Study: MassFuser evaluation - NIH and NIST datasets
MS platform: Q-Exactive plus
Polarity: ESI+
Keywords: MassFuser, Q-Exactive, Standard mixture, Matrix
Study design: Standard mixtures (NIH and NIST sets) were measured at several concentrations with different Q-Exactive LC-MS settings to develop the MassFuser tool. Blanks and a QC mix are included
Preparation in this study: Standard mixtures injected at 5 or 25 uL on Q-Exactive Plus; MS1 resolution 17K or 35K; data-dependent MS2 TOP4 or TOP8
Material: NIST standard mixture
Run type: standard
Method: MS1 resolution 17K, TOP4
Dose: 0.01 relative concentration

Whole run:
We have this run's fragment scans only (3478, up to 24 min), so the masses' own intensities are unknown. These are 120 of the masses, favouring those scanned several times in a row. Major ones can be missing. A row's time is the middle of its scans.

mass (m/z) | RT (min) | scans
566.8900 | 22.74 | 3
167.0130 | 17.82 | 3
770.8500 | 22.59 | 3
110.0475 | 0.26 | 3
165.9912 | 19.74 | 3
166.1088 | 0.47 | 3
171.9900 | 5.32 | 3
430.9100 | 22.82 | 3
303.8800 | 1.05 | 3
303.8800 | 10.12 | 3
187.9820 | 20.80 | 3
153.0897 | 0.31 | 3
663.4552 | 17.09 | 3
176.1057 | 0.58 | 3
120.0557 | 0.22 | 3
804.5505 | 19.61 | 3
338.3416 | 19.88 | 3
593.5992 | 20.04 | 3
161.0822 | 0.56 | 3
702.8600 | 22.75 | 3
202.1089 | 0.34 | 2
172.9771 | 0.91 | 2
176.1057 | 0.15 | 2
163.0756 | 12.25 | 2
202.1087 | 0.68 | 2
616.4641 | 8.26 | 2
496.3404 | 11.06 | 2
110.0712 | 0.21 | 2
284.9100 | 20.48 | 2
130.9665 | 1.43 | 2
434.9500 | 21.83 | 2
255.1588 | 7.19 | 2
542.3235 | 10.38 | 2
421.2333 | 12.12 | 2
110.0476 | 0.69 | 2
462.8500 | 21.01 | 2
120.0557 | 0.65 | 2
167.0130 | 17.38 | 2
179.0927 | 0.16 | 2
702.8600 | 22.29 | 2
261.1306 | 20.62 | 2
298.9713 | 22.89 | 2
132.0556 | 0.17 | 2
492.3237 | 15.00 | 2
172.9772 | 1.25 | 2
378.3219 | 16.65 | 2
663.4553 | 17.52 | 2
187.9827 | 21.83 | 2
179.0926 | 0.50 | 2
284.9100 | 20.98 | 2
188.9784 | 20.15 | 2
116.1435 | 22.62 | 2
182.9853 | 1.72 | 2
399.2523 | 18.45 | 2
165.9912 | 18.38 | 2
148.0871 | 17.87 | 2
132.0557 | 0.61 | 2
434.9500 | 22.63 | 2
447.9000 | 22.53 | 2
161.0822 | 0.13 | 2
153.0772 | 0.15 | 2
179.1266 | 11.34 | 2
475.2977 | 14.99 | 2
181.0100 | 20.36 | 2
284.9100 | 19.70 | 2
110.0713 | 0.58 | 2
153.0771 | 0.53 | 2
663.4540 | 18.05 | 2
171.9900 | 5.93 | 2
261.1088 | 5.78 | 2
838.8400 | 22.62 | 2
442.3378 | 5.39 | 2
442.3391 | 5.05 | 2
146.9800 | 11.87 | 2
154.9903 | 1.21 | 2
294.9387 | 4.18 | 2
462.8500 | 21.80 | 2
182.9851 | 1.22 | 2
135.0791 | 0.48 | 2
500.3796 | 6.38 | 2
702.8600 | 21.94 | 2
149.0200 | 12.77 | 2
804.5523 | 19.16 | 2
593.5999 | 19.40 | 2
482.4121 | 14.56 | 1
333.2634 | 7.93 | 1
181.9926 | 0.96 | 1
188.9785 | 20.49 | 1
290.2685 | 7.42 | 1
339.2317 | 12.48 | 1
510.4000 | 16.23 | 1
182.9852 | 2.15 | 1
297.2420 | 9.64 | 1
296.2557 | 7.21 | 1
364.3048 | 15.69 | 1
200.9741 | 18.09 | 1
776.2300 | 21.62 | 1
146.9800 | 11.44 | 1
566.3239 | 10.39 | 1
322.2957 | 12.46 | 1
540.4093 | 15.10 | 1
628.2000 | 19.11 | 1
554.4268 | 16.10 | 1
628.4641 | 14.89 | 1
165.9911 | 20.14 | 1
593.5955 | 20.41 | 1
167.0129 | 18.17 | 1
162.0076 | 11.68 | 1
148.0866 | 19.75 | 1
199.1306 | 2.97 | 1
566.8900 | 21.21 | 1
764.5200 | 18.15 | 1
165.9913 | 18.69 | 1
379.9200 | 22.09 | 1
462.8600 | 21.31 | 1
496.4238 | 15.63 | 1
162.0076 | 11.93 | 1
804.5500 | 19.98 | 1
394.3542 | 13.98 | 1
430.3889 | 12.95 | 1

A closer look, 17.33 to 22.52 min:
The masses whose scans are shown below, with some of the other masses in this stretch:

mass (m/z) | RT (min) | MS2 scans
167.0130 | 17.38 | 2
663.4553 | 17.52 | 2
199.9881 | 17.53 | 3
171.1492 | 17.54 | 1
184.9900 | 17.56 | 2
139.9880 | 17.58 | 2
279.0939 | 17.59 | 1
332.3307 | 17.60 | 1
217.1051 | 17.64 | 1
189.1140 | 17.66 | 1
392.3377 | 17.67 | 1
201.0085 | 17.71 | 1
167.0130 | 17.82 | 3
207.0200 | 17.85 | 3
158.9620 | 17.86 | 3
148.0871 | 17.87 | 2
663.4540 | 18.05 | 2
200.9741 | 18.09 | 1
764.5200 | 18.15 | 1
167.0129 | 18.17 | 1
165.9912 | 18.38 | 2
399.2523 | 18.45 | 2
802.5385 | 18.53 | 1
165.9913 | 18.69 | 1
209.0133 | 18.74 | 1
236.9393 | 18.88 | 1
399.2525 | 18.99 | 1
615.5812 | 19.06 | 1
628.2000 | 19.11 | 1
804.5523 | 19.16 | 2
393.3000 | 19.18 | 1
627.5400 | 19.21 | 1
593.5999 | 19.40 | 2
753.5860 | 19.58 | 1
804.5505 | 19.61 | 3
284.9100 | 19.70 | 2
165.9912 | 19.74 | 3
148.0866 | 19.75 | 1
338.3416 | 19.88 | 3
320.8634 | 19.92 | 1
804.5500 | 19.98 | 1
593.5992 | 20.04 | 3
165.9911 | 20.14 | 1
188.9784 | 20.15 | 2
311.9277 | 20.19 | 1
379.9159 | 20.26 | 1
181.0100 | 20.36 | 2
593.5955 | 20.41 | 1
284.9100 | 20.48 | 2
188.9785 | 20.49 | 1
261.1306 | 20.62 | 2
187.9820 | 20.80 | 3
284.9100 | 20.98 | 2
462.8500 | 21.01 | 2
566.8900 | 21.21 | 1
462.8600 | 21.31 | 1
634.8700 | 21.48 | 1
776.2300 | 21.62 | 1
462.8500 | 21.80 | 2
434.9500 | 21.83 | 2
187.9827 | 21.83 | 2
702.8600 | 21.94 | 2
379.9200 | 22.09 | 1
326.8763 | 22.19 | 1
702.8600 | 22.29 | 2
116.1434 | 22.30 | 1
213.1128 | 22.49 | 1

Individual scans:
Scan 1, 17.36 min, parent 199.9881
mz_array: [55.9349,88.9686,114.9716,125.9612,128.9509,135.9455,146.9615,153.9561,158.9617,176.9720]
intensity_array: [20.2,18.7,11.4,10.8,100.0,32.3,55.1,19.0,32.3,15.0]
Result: Likely inorganic or metal-containing ion. (p = 0.80)

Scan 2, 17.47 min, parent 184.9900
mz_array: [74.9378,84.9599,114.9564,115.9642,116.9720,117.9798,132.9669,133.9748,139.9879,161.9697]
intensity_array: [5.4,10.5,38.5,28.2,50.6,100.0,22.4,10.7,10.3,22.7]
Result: Likely inorganic or metal-containing ion. (p = 0.80)

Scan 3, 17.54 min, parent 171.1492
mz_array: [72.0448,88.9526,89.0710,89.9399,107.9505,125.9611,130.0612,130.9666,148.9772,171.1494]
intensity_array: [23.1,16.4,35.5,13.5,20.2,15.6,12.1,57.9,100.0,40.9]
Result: Ion formula probably C9H19N2O+. Some main peaks are unassigned, so the spectrum may be mixed.

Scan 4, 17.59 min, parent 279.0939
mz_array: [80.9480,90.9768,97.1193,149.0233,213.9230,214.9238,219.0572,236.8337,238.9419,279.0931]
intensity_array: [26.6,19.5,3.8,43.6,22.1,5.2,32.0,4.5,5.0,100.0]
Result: Ion formula probably C18H16OP+. Some main peaks are unassigned, so the spectrum may be mixed.

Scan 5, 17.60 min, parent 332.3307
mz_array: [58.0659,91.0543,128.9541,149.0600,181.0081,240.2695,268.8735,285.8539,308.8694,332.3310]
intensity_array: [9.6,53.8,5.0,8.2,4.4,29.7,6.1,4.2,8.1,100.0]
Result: [M]+ of C23H42N; probably Benzyl-dimethyl-tetradecylammonium, CCCCCCCCCCCCCC[N+](C)(C)Cc1ccccc1 or a near isomer. (p = 0.80). Likely class: Benzene and substituted derivatives. A better scan would help confirm this.
Annotated peaks:
332.3310 C23H42N+ precursor
240.2695 C16H34N+ (loss of C7H8)
91.0543 C7H7+
58.0659 C3H8N+

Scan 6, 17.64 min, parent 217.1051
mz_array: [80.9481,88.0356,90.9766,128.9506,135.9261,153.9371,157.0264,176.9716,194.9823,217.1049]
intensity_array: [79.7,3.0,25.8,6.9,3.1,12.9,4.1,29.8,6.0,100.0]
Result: Likely inorganic or metal-containing ion. (p = 0.80)

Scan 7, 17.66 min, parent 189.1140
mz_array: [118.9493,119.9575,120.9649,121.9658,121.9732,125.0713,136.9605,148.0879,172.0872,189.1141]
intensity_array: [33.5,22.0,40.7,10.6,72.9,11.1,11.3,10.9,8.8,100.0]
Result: Likely inorganic or metal-containing ion. A better scan would help confirm this. (p = 0.78)

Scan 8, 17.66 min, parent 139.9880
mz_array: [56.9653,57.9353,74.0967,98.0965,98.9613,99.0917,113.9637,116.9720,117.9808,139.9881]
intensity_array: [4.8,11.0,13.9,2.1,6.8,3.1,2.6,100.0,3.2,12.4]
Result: Likely nickel adduct ion: NiC4H6N2+. (p = 0.60)

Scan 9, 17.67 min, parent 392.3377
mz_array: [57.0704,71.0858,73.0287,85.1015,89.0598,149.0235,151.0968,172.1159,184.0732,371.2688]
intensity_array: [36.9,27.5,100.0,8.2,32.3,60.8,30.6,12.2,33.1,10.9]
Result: No formula scored well. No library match.

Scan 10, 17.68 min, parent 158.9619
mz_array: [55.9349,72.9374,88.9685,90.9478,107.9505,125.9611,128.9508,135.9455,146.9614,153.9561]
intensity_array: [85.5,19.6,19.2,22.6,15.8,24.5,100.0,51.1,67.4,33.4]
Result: Likely salt cluster ion. (p = 0.80)

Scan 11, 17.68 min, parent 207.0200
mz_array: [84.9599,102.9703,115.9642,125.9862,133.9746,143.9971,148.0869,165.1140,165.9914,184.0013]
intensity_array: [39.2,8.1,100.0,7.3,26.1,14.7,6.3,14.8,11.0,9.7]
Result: Likely inorganic or metal-containing ion. (p = 0.80)

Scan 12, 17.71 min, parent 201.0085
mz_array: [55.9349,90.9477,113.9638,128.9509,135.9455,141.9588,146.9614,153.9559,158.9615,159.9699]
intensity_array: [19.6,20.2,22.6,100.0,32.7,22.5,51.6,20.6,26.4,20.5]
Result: Likely inorganic or metal-containing ion. (p = 0.80)

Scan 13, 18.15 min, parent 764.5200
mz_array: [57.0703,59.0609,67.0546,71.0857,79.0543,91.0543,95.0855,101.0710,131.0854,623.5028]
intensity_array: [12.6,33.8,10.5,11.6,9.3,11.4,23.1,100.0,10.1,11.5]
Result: Ion formula probably C43H75NO8P+. Some main peaks are unassigned, so the spectrum may be mixed.

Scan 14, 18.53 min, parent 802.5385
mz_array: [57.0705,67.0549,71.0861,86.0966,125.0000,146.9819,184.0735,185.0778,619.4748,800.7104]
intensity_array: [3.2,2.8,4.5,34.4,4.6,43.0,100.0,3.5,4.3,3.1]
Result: Ion formula probably C44H78NNaO8P+. (p = 0.87). Likely class: Glycerophospholipids.
Annotated peaks:
146.9819 C2H5NaO4P+
86.0966 C5H12N+
71.0861 C5H11+

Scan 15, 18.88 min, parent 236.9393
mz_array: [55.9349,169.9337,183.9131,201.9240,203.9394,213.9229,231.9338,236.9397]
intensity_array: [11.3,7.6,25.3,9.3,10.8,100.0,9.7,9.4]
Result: Likely inorganic or metal-containing ion. (p = 0.80)

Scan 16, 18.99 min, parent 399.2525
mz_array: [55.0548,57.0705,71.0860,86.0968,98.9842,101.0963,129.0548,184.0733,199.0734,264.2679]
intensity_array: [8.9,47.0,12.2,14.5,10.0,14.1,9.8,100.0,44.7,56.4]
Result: No formula scored well. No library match.

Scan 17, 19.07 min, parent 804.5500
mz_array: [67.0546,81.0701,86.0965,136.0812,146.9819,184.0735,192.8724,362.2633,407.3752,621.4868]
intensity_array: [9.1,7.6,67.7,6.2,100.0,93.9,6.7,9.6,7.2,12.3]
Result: Ion formula probably C44H80NNaO8P+. (p = 0.88). Likely class: Glycerophospholipids.
Annotated peaks:
146.9819 C2H5NaO4P+
86.0965 C5H12N+
81.0701 C6H9+
67.0546 C5H7+

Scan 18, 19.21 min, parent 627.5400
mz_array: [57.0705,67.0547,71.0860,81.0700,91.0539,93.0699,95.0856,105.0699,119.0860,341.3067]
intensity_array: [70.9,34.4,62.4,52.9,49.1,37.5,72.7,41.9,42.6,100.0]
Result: Ion formula probably C41H71O4+. (p = 0.51).
Annotated peaks:
341.3067 C21H41O3+
119.0860 C9H11+
105.0699 C8H9+
95.0856 C7H11+
93.0699 C7H9+
91.0539 C7H7+
81.0700 C6H9+
71.0860 C5H11+
67.0547 C5H7+
57.0705 C4H9+

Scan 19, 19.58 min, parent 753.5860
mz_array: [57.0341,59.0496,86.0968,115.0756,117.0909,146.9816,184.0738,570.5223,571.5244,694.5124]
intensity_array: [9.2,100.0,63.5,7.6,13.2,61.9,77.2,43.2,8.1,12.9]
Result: Ion formula probably C41H83N2NaO6P+. (p = 0.86). Likely class: Sphingolipids. A better scan would help confirm this.
Annotated peaks:
694.5124 C38H74NNaO6P+ (loss of C3H9N)
117.0909 C6H13O2+
115.0756 C6H11O2+
86.0968 C5H12N+
59.0496 C3H7O+
57.0341 C3H5O+

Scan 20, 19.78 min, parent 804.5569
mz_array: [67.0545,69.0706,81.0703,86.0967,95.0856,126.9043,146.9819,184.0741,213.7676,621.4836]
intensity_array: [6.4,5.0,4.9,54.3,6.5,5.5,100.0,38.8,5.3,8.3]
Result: C44H80NNaO8P+; most likely C44H80NO8P as [M+Na]+. No structure assigned. (p = 0.73). Likely class: Glycerophospholipids.
Annotated peaks:
146.9819 C2H5NaO4P+
95.0856 C7H11+
86.0967 C5H12N+
81.0703 C6H9+
69.0706 C5H9+
67.0545 C5H7+

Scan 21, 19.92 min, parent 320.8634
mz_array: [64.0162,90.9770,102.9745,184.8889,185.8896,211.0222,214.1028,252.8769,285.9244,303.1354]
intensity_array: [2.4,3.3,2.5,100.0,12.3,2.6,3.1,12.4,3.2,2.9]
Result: Likely inorganic or metal-containing ion. (p = 0.80)

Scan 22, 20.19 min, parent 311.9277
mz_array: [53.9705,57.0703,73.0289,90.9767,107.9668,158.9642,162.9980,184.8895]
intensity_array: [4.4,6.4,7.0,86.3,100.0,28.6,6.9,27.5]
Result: Likely inorganic or metal-containing ion. (p = 0.80)

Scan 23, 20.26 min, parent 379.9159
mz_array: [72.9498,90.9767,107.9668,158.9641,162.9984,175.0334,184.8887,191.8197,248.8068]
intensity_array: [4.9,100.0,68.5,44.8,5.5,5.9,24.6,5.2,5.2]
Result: Likely inorganic or metal-containing ion. (p = 0.80)

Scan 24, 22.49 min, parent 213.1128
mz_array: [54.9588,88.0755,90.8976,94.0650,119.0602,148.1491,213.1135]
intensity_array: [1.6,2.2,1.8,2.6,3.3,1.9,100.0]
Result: Ion formula probably C11H17O4+. The call may need more than this one scan.

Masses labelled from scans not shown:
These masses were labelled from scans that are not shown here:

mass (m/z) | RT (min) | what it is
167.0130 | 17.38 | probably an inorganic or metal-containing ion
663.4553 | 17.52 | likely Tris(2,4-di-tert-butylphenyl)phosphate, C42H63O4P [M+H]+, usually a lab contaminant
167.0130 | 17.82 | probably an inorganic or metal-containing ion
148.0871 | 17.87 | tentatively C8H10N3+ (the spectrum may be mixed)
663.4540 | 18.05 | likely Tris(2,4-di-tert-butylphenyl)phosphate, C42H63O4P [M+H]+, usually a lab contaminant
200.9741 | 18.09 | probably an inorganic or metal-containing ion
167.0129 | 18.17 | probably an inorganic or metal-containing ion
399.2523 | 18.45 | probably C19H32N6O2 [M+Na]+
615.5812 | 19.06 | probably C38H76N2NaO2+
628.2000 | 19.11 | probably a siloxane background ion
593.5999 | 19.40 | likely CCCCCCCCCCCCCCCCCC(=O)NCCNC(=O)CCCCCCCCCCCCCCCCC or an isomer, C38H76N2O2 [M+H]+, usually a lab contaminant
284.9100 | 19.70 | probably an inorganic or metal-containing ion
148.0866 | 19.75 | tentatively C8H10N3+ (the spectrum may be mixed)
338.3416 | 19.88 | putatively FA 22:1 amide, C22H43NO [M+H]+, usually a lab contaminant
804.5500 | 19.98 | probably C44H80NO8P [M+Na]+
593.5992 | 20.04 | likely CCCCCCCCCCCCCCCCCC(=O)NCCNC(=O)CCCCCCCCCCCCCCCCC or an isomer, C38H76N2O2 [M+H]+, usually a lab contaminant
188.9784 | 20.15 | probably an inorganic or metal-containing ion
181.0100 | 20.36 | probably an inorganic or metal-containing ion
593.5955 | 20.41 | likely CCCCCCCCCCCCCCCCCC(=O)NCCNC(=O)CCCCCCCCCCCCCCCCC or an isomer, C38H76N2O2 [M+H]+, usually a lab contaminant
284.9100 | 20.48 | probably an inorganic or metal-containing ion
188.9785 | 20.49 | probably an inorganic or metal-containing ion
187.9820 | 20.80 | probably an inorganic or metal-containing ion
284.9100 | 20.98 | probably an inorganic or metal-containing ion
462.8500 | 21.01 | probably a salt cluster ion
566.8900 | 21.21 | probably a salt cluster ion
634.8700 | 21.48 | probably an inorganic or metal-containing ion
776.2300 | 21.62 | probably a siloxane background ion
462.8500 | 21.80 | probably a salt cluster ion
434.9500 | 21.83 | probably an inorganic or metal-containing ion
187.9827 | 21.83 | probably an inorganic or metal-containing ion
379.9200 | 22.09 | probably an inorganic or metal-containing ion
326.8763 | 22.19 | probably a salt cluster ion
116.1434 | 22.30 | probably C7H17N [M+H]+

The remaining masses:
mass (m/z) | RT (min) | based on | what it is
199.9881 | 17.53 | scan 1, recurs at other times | probably an inorganic or metal-containing ion (perhaps background, or a peak's tail)
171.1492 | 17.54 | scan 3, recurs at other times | tentatively C9H19N2O+ (the spectrum may be mixed) (perhaps background, or a peak's tail)
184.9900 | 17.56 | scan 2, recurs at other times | probably an inorganic or metal-containing ion (perhaps background, or a peak's tail)
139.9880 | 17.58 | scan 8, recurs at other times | probably a nickel adduct ion (perhaps background, or a peak's tail)
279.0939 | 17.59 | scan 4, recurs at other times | tentatively C18H16OP+ (the spectrum may be mixed) (perhaps background, or a peak's tail)
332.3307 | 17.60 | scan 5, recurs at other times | likely Benzyl-dimethyl-tetradecylammonium or an isomer, C23H42N [M]+, usually a lab contaminant (perhaps background, or a peak's tail)
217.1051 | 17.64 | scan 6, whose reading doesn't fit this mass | unknown
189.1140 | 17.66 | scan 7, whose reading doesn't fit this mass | unknown
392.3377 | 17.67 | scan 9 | unknown
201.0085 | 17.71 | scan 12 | probably an inorganic or metal-containing ion
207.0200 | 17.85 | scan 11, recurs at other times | probably an inorganic or metal-containing ion (perhaps background, or a peak's tail)
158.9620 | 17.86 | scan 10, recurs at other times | probably a salt cluster ion (perhaps background, or a peak's tail)
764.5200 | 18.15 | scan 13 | tentatively C43H75NO8P+ (the spectrum may be mixed)
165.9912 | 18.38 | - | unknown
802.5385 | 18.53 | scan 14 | tentatively C44H78NNaO8P+
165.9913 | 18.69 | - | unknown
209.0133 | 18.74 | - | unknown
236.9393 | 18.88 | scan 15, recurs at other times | probably an inorganic or metal-containing ion (perhaps background, or a peak's tail)
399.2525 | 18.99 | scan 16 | unknown
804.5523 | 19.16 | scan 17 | tentatively C44H80NNaO8P+
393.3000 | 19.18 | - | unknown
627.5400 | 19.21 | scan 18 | tentatively C41H71O4+
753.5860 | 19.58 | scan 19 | tentatively C41H83N2NaO6P+
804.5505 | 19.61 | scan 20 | probably C44H80NO8P [M+Na]+
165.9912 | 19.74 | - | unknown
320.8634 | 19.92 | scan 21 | probably an inorganic or metal-containing ion
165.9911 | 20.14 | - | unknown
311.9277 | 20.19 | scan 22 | probably an inorganic or metal-containing ion
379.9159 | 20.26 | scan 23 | probably an inorganic or metal-containing ion
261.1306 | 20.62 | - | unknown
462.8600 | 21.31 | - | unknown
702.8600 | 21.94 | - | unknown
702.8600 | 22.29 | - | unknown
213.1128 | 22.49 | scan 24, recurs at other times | tentatively C11H17O4+ (perhaps background, or a peak's tail)